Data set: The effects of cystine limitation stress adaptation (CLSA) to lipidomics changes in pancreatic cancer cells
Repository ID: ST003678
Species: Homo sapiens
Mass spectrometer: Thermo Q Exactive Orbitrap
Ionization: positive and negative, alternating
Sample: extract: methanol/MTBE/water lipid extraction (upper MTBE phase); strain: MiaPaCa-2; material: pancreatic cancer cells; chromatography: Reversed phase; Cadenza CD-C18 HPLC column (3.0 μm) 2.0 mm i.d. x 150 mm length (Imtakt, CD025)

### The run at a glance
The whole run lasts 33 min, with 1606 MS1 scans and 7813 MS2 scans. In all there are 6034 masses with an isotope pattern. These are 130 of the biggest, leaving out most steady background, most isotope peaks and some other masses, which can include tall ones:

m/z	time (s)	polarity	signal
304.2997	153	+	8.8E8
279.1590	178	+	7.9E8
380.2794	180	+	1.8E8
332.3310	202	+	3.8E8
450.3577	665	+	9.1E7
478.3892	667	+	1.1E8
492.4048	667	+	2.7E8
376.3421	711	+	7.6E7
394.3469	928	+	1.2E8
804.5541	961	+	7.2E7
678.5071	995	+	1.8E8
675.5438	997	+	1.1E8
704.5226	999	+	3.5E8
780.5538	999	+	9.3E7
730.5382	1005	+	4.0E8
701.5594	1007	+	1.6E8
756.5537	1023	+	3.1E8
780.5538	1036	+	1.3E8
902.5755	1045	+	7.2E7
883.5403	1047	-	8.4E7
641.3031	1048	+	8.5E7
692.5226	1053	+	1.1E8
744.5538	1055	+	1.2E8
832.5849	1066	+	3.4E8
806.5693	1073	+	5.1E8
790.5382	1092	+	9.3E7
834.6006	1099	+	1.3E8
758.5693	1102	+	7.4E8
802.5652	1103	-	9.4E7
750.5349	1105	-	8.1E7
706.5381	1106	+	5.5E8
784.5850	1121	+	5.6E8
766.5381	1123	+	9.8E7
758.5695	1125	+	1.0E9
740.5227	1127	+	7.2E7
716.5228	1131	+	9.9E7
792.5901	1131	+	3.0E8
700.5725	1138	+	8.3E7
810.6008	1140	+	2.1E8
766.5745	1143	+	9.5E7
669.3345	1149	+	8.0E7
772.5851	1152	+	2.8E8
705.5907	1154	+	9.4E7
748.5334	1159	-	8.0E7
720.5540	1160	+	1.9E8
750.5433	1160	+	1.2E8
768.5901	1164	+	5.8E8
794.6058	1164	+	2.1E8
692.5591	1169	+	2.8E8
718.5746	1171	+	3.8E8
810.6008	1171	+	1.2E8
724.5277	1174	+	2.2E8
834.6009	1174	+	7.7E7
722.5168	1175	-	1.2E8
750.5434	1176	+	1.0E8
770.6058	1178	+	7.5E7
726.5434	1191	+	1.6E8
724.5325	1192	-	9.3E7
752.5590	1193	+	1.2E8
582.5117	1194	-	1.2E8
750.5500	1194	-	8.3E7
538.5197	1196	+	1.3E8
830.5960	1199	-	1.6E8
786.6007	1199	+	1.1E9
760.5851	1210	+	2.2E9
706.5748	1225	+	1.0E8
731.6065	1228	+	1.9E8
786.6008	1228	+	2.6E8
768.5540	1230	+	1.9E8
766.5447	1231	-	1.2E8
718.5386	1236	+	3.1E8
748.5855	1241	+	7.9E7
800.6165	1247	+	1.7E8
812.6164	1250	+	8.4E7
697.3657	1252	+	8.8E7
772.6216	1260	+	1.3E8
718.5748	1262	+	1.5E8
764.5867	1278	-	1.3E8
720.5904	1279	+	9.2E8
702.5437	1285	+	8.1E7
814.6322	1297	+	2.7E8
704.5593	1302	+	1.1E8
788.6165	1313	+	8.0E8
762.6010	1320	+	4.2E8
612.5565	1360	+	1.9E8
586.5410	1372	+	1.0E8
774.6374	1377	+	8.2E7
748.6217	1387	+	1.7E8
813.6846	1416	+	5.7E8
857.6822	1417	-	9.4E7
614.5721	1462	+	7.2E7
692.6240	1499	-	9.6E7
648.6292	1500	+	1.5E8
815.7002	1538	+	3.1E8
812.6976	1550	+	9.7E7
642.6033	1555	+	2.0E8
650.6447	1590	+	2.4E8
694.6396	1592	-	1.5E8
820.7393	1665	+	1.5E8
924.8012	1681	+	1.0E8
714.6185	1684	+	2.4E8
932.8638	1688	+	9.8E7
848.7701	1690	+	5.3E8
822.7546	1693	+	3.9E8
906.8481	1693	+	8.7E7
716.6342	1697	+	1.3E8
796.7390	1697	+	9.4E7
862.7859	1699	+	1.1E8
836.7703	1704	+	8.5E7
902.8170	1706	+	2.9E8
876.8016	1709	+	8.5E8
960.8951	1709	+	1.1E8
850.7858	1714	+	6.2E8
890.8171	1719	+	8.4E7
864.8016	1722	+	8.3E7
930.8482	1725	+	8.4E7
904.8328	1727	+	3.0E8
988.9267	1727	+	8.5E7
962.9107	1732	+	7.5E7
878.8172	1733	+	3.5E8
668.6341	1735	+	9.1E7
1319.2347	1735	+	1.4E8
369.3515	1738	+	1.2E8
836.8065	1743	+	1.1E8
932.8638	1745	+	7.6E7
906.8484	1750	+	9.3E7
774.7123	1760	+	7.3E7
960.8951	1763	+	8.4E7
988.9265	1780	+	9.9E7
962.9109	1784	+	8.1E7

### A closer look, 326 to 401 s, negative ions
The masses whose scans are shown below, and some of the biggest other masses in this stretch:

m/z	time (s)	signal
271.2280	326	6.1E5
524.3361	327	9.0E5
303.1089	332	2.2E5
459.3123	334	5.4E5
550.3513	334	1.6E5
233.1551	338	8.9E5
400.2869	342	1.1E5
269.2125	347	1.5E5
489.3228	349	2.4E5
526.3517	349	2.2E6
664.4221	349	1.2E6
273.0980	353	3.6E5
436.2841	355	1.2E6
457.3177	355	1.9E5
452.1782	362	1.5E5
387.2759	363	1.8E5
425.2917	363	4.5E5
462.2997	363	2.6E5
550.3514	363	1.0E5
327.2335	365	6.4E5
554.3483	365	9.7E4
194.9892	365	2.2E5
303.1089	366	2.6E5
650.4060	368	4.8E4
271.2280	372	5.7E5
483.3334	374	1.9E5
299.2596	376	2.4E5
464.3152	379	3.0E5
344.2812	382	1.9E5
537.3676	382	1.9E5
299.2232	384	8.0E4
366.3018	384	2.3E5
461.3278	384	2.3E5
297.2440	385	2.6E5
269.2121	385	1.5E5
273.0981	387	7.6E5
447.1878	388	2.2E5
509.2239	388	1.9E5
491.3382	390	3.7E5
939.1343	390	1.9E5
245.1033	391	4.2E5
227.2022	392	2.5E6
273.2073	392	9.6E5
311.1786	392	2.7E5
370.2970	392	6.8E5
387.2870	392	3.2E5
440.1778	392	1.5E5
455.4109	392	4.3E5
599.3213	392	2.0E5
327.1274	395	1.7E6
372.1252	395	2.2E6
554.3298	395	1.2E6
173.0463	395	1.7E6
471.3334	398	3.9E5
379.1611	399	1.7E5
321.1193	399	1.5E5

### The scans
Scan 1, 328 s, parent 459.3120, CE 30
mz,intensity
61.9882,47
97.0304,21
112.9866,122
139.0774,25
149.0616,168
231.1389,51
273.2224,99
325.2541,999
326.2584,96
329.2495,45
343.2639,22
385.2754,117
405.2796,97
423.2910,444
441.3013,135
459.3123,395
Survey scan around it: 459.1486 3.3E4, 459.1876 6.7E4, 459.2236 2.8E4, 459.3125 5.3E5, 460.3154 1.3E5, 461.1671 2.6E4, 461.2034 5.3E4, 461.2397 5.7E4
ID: Ion formula C28H43O5-; adduct and structure open. Class: Steroids and steroid derivatives.
Peaks: 149.0616: C9H9O2- | 231.1389: C15H19O2- | 273.2224: C19H29O- | 325.2541: C23H33O- | 329.2495: C22H33O2- | 385.2754: C25H37O3- | 405.2796: C28H37O2- | 423.2910: C28H39O3- | 441.3013: C28H41O4- | 459.3123: C28H43O5- (precursor)

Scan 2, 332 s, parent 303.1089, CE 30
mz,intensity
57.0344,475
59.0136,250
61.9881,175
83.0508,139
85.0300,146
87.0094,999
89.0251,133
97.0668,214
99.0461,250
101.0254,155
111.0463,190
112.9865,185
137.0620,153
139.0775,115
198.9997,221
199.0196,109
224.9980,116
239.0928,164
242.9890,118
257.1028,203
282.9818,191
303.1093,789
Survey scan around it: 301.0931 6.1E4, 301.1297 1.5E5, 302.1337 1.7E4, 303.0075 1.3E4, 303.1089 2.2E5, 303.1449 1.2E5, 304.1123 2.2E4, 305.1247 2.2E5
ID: Ion formula C13H19O8-; adduct and structure open.
Peaks: 57.0344: C3H5O- | 59.0136: C2H3O2- | 83.0508: C5H7O- | 85.0300: C4H5O2- | 87.0094: C3H3O3- | 89.0251: C3H5O3- | 97.0668: C6H9O- | 99.0461: C5H7O2- | 101.0254: C4H5O3- | 139.0775: C8H11O2- | 239.0928: C12H15O5- | 257.1028: C12H17O6- | 303.1093: C13H19O8- (precursor)

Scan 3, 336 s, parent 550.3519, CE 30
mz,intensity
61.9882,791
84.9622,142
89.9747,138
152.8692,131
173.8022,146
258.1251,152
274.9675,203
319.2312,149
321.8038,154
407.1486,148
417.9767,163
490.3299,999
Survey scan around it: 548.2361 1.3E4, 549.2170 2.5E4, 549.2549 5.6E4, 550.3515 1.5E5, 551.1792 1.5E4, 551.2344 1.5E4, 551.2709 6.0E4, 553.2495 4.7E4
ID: Best ion formula, uncertain: C27H53NO8P-.
Peaks: 490.3299: C25H49NO6P-

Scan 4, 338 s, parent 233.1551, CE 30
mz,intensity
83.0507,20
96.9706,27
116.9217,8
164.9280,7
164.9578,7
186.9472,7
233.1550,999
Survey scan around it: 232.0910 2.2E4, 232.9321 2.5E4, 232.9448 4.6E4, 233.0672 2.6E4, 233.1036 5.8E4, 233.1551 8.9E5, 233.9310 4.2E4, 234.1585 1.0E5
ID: Best ion formula, uncertain: C15H21O2-.

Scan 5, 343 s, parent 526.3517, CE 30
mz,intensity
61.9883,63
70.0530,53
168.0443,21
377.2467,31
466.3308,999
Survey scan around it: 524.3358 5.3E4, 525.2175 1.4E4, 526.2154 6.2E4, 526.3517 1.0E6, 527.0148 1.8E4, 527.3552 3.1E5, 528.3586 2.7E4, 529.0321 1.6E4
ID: C25H53NO8P-; most likely C24H52NO6P as [M+HCOO]-. No structure assigned. Class: Glycerophospholipids.
Peaks: 466.3308: C23H49NO6P-

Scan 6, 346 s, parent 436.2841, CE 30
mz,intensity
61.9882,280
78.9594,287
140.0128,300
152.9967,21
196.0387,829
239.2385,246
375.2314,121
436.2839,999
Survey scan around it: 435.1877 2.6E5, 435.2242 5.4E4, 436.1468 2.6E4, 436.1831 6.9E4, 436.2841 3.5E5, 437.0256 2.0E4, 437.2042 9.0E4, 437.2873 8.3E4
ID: Ion formula C21H43NO6P-; adduct and structure open. Class: Glycerophospholipids.
Peaks: 78.9594: O3P- | 140.0128: C2H7NO4P- | 196.0387: C5H11NO5P- | 239.2385: C16H31O- | 375.2314: C19H36O5P- | 436.2839: C21H43NO6P- (precursor)

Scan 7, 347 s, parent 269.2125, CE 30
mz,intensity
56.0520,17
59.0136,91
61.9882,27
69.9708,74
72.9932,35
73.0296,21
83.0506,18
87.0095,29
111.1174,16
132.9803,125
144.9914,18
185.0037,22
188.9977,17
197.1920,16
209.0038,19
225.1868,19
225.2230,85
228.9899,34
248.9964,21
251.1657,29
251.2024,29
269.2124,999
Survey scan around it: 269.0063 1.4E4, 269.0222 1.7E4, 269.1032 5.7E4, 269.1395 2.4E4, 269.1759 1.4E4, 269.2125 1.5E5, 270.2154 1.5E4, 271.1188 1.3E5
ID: Best ion formula, uncertain: C16H29O3-.

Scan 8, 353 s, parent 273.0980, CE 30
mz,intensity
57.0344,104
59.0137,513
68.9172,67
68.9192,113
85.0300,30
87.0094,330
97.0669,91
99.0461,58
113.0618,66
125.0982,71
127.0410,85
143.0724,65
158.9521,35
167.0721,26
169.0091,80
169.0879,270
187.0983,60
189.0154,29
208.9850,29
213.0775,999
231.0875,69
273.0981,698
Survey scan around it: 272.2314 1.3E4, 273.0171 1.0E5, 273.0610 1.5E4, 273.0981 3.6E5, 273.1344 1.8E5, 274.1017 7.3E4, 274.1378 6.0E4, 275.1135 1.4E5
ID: Ion formula C12H17O7-; adduct and structure open.
Peaks: 57.0344: C3H5O- | 59.0137: C2H3O2- | 87.0094: C3H3O3- | 97.0669: C6H9O- | 99.0461: C5H7O2- | 113.0618: C6H9O2- | 125.0982: C8H13O- | 127.0410: C6H7O3- | 143.0724: C7H11O3- | 169.0879: C9H13O3- | 187.0983: C9H15O4- | 213.0775: C10H13O5- | 231.0875: C10H15O6- | 273.0981: C12H17O7- (precursor)

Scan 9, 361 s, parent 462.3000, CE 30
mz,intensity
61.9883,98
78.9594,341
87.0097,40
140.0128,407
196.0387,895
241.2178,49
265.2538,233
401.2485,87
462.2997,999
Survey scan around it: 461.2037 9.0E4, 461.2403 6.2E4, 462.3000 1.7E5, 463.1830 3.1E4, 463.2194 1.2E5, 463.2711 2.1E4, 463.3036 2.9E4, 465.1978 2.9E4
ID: Ion formula C23H45NO6P-; adduct and structure open. Class: Glycerophospholipids.
Peaks: 78.9594: O3P- | 87.0097: C3H3O3- | 140.0128: C2H7NO4P- | 196.0387: C5H11NO5P- | 241.2178: C15H29O2- | 265.2538: C18H33O- | 462.2997: C23H45NO6P- (precursor)

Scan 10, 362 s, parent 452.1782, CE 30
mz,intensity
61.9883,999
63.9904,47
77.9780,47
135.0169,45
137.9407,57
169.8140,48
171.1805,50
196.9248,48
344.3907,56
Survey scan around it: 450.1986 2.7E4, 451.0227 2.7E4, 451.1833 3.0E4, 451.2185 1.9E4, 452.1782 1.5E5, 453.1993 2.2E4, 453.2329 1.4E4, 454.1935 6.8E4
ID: Ranked ion formulas (unconfirmed): C18H30NO12- 0.64.

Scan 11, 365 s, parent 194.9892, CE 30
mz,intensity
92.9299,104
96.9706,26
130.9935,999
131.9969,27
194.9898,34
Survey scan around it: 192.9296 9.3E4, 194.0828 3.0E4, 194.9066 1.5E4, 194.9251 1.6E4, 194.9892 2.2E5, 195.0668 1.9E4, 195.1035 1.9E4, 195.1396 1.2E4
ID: Ranked ion formulas (unconfirmed): C5H8O4PS- 0.09.

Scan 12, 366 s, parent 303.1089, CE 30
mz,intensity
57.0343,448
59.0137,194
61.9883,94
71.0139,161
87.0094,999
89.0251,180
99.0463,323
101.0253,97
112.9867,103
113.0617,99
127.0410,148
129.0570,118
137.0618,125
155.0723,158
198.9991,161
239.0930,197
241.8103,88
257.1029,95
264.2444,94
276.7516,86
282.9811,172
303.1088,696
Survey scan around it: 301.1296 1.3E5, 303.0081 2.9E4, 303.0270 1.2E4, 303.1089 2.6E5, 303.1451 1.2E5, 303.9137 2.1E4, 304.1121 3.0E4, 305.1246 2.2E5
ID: Ion formula C13H19O8-; adduct and structure open.
Peaks: 57.0343: C3H5O- | 59.0137: C2H3O2- | 71.0139: C3H3O2- | 87.0094: C3H3O3- | 89.0251: C3H5O3- | 101.0253: C4H5O3- | 113.0617: C6H9O2- | 127.0410: C6H7O3- | 137.0618: C8H9O2- | 155.0723: C8H11O3- | 239.0930: C12H15O5- | 257.1029: C12H17O6- | 303.1088: C13H19O8- (precursor)

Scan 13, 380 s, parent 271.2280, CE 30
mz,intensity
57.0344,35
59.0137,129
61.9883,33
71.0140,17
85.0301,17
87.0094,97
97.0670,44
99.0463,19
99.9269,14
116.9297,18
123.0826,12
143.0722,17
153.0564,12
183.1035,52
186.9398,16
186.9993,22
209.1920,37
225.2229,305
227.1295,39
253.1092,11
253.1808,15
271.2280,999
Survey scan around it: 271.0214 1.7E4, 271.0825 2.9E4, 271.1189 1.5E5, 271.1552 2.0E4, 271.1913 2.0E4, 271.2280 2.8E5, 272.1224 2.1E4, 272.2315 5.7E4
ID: Ion formula C16H31O3-; adduct and structure open. Class: Fatty Acyls.
Peaks: 57.0344: C3H5O- | 59.0137: C2H3O2- | 71.0140: C3H3O2- | 85.0301: C4H5O2- | 87.0094: C3H3O3- | 143.0722: C7H11O3- | 209.1920: C14H25O- | 225.2229: C15H29O- | 271.2280: C16H31O3- (precursor)

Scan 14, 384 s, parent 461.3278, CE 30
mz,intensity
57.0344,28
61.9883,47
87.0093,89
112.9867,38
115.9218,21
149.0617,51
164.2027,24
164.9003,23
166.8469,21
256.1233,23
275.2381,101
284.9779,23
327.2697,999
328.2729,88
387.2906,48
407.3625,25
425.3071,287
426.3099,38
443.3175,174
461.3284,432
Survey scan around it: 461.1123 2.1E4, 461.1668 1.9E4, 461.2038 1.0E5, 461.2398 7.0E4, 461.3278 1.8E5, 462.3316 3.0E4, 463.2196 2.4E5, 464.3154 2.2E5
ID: Best ion formula, uncertain: C28H45O5-. The spectrum may be mixed.
Peaks: 87.0093: C3H3O3- | 149.0617: C9H9O2- | 275.2381: C19H31O- | 327.2697: C23H35O- | 387.2906: C25H39O3- | 425.3071: C28H41O3- | 443.3175: C28H43O4- | 461.3284: C28H45O5- (precursor)

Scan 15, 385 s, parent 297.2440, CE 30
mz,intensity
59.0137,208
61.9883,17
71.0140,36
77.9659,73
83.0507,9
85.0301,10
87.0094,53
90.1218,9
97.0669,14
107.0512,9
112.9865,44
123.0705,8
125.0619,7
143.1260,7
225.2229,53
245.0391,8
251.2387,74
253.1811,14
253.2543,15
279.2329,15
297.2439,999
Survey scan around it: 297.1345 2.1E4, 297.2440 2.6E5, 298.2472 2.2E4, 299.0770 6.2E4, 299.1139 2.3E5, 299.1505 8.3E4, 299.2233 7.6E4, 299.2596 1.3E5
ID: Ion formula C18H33O3-; adduct and structure open.
Peaks: 59.0137: C2H3O2- | 71.0140: C3H3O2- | 83.0507: C5H7O- | 85.0301: C4H5O2- | 87.0094: C3H3O3- | 97.0669: C6H9O- | 107.0512: C7H7O- | 225.2229: C15H29O- | 251.2387: C17H31O- | 253.1811: C15H25O3- | 253.2543: C17H33O- | 279.2329: C18H31O2- | 297.2439: C18H33O3- (precursor)

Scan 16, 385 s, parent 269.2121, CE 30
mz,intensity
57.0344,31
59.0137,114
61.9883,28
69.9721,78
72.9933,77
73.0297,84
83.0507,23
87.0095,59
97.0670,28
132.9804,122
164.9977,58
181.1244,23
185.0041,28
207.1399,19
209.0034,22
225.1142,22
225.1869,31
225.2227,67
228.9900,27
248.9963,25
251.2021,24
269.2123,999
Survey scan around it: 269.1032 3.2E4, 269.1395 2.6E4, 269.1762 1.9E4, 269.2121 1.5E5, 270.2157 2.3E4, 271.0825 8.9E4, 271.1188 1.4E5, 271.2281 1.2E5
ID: Ion formula C16H29O3-; adduct and structure open.
Peaks: 57.0344: C3H5O- | 59.0137: C2H3O2- | 72.9933: C2HO3- | 73.0297: C3H5O2- | 83.0507: C5H7O- | 87.0095: C3H3O3- | 97.0670: C6H9O- | 181.1244: C11H17O2- | 207.1399: C13H19O2- | 225.1869: C14H25O2- | 225.2227: C15H29O- | 251.2021: C16H27O2- | 269.2123: C16H29O3- (precursor)

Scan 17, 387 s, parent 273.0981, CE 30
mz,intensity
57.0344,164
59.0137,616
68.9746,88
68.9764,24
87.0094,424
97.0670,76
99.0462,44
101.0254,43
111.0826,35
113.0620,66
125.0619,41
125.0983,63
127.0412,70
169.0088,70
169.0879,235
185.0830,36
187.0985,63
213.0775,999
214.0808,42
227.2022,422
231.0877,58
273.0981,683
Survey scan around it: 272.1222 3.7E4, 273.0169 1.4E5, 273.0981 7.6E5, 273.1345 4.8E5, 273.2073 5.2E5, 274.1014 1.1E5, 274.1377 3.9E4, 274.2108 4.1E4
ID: Ion formula C12H17O7-; adduct and structure open.
Peaks: 57.0344: C3H5O- | 59.0137: C2H3O2- | 87.0094: C3H3O3- | 97.0670: C6H9O- | 99.0462: C5H7O2- | 101.0254: C4H5O3- | 125.0619: C7H9O2- | 127.0412: C6H7O3- | 169.0879: C9H13O3- | 187.0985: C9H15O4- | 213.0775: C10H13O5- | 231.0877: C10H15O6- | 273.0981: C12H17O7- (precursor)

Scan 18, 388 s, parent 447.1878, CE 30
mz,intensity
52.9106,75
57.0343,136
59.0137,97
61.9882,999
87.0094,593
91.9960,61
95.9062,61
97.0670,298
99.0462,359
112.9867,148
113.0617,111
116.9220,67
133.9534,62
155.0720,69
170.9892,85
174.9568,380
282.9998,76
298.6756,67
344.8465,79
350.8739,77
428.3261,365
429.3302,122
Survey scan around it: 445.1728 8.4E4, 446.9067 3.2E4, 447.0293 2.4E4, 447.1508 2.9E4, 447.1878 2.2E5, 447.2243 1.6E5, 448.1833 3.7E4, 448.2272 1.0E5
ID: Small ions: 155.0720 C8H11O3-, 87.0094 C3H3O3-, 59.0137 C2H3O2-, 57.0343 C3H5O-. The spectrum may be mixed.

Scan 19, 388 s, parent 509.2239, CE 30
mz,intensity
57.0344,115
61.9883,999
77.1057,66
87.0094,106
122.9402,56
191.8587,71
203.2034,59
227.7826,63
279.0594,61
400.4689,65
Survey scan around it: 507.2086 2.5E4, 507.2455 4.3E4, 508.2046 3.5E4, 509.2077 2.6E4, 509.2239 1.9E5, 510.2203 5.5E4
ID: Small ions: 87.0094 C3H3O3-, 57.0344 C3H5O-.

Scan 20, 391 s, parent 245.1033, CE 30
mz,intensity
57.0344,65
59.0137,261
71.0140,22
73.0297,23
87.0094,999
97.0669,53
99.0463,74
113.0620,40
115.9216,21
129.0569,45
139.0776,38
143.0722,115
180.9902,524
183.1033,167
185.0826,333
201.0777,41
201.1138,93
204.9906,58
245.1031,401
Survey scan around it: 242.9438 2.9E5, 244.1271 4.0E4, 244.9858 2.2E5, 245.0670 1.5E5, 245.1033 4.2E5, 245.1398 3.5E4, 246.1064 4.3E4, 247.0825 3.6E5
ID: Ion formula C11H17O6-; adduct and structure open.
Peaks: 57.0344: C3H5O- | 59.0137: C2H3O2- | 87.0094: C3H3O3- | 97.0669: C6H9O- | 143.0722: C7H11O3- | 183.1033: C10H15O3- | 185.0826: C9H13O4- | 201.0777: C9H13O5- | 201.1138: C10H17O4- | 245.1031: C11H17O6- (precursor)

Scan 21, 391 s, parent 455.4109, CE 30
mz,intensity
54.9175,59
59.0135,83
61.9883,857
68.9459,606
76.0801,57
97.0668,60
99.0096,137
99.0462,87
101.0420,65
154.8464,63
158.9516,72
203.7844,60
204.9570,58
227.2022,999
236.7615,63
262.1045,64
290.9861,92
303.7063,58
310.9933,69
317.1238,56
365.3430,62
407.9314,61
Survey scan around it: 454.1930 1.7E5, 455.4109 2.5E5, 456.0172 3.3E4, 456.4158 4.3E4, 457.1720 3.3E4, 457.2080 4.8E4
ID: Best ion formula, uncertain: C28H55O4-. Much of the strong signal is not assigned to this ion.

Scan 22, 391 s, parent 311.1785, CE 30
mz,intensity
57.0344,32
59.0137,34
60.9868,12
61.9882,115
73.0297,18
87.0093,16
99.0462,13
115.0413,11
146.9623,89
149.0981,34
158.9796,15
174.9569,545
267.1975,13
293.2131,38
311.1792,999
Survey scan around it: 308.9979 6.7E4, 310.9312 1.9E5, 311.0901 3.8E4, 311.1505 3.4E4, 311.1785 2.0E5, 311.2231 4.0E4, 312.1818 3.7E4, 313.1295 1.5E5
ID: Small ions: 59.0137 C2H3O2-, 57.0344 C3H5O-. The spectrum may be mixed.

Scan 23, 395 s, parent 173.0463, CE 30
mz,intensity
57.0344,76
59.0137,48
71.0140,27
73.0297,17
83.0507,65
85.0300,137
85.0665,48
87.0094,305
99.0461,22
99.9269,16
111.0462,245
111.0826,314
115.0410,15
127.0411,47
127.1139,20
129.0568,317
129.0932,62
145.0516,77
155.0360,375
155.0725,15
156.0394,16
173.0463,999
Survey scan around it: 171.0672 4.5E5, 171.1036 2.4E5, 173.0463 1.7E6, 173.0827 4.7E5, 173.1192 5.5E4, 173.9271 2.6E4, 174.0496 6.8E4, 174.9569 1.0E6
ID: Ion formula C7H9O5-; adduct and structure open.
Peaks: 57.0344: C3H5O- | 59.0137: C2H3O2- | 71.0140: C3H3O2- | 73.0297: C3H5O2- | 83.0507: C5H7O- | 85.0300: C4H5O2- | 85.0665: C5H9O- | 87.0094: C3H3O3- | 99.0461: C5H7O2- | 111.0462: C6H7O2- | 127.0411: C6H7O3- | 129.0568: C6H9O3- | 145.0516: C6H9O4- | 155.0360: C7H7O4- | 173.0463: C7H9O5- (precursor)

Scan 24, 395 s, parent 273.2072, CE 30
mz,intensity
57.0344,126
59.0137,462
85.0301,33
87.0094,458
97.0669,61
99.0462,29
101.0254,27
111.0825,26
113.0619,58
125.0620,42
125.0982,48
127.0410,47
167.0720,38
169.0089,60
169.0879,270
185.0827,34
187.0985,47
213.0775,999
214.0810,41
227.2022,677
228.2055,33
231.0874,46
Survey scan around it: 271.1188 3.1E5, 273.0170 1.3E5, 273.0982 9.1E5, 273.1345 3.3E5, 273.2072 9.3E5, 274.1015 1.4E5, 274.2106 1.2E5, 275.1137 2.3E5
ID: Ion formula C15H29O4-; adduct and structure open. The spectrum may be mixed.
Peaks: 57.0344: C3H5O- | 59.0137: C2H3O2- | 87.0094: C3H3O3- | 97.0669: C6H9O- | 113.0619: C6H9O2- | 125.0982: C8H13O- | 127.0410: C6H7O3- | 187.0985: C9H15O4- | 227.2022: C14H27O2-

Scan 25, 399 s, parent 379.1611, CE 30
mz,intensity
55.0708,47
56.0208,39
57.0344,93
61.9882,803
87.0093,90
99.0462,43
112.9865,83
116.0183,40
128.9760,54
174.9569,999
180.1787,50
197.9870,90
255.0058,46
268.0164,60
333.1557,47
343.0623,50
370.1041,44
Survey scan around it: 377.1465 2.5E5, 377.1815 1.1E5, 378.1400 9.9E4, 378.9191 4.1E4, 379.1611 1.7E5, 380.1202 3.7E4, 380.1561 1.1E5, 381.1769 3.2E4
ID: Small ions: 87.0093 C3H3O3-, 57.0344 C3H5O-.

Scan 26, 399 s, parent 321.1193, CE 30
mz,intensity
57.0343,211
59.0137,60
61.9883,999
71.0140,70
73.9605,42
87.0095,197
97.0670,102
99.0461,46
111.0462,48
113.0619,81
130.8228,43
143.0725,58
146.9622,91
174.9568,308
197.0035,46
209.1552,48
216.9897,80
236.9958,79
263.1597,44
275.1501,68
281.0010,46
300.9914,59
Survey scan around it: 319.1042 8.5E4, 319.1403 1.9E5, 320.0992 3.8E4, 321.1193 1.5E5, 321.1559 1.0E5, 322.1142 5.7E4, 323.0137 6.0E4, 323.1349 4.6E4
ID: Best ion formula, uncertain: C13H21O9-. This ion alone may not settle the call. Much of the strong signal is not assigned to this ion.

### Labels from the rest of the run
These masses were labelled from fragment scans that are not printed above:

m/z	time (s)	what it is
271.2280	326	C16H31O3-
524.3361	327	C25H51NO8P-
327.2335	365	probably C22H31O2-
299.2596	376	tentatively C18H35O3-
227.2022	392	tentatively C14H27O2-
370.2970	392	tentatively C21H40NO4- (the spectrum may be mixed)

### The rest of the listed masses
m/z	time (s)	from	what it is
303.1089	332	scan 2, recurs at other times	C13H19O8- (perhaps background, or a peak's tail)
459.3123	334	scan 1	C28H43O5-
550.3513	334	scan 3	tentatively C27H53NO8P-
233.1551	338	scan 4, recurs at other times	tentatively C15H21O2- (perhaps background, or a peak's tail)
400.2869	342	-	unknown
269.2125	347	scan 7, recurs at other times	tentatively C16H29O3- (perhaps background, or a peak's tail)
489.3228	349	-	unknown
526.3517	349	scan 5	probably C24H52NO6P [M+HCOO]-
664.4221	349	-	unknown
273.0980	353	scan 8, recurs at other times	C12H17O7- (perhaps background, or a peak's tail)
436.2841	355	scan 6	C21H43NO6P-
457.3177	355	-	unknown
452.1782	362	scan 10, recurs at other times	unknown (perhaps background, or a peak's tail)
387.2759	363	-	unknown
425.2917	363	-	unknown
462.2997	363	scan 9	C23H45NO6P-
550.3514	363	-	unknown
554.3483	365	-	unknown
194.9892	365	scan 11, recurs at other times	unknown (perhaps background, or a peak's tail)
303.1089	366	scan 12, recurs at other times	C13H19O8- (perhaps background, or a peak's tail)
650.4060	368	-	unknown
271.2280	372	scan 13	C16H31O3-
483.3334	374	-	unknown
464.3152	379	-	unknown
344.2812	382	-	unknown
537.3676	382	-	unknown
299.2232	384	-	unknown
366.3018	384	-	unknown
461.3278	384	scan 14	tentatively C28H45O5- (the spectrum may be mixed)
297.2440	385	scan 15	C18H33O3-
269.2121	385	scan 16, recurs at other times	C16H29O3- (perhaps background, or a peak's tail)
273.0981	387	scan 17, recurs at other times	C12H17O7- (perhaps background, or a peak's tail)
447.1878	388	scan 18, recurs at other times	unknown (perhaps background, or a peak's tail)
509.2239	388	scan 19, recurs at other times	unknown (perhaps background, or a peak's tail)
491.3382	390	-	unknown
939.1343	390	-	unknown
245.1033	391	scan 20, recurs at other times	C11H17O6- (perhaps background, or a peak's tail)
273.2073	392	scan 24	C15H29O4- (the spectrum may be mixed)
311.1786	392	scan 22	unknown
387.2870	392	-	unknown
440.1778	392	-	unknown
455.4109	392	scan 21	tentatively C28H55O4- (the spectrum may be mixed)
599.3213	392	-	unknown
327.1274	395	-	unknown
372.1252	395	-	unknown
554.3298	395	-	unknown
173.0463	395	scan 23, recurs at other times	C7H9O5- (perhaps background, or a peak's tail)
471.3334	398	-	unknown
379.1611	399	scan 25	unknown
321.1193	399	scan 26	tentatively C13H21O9- (the spectrum may be mixed)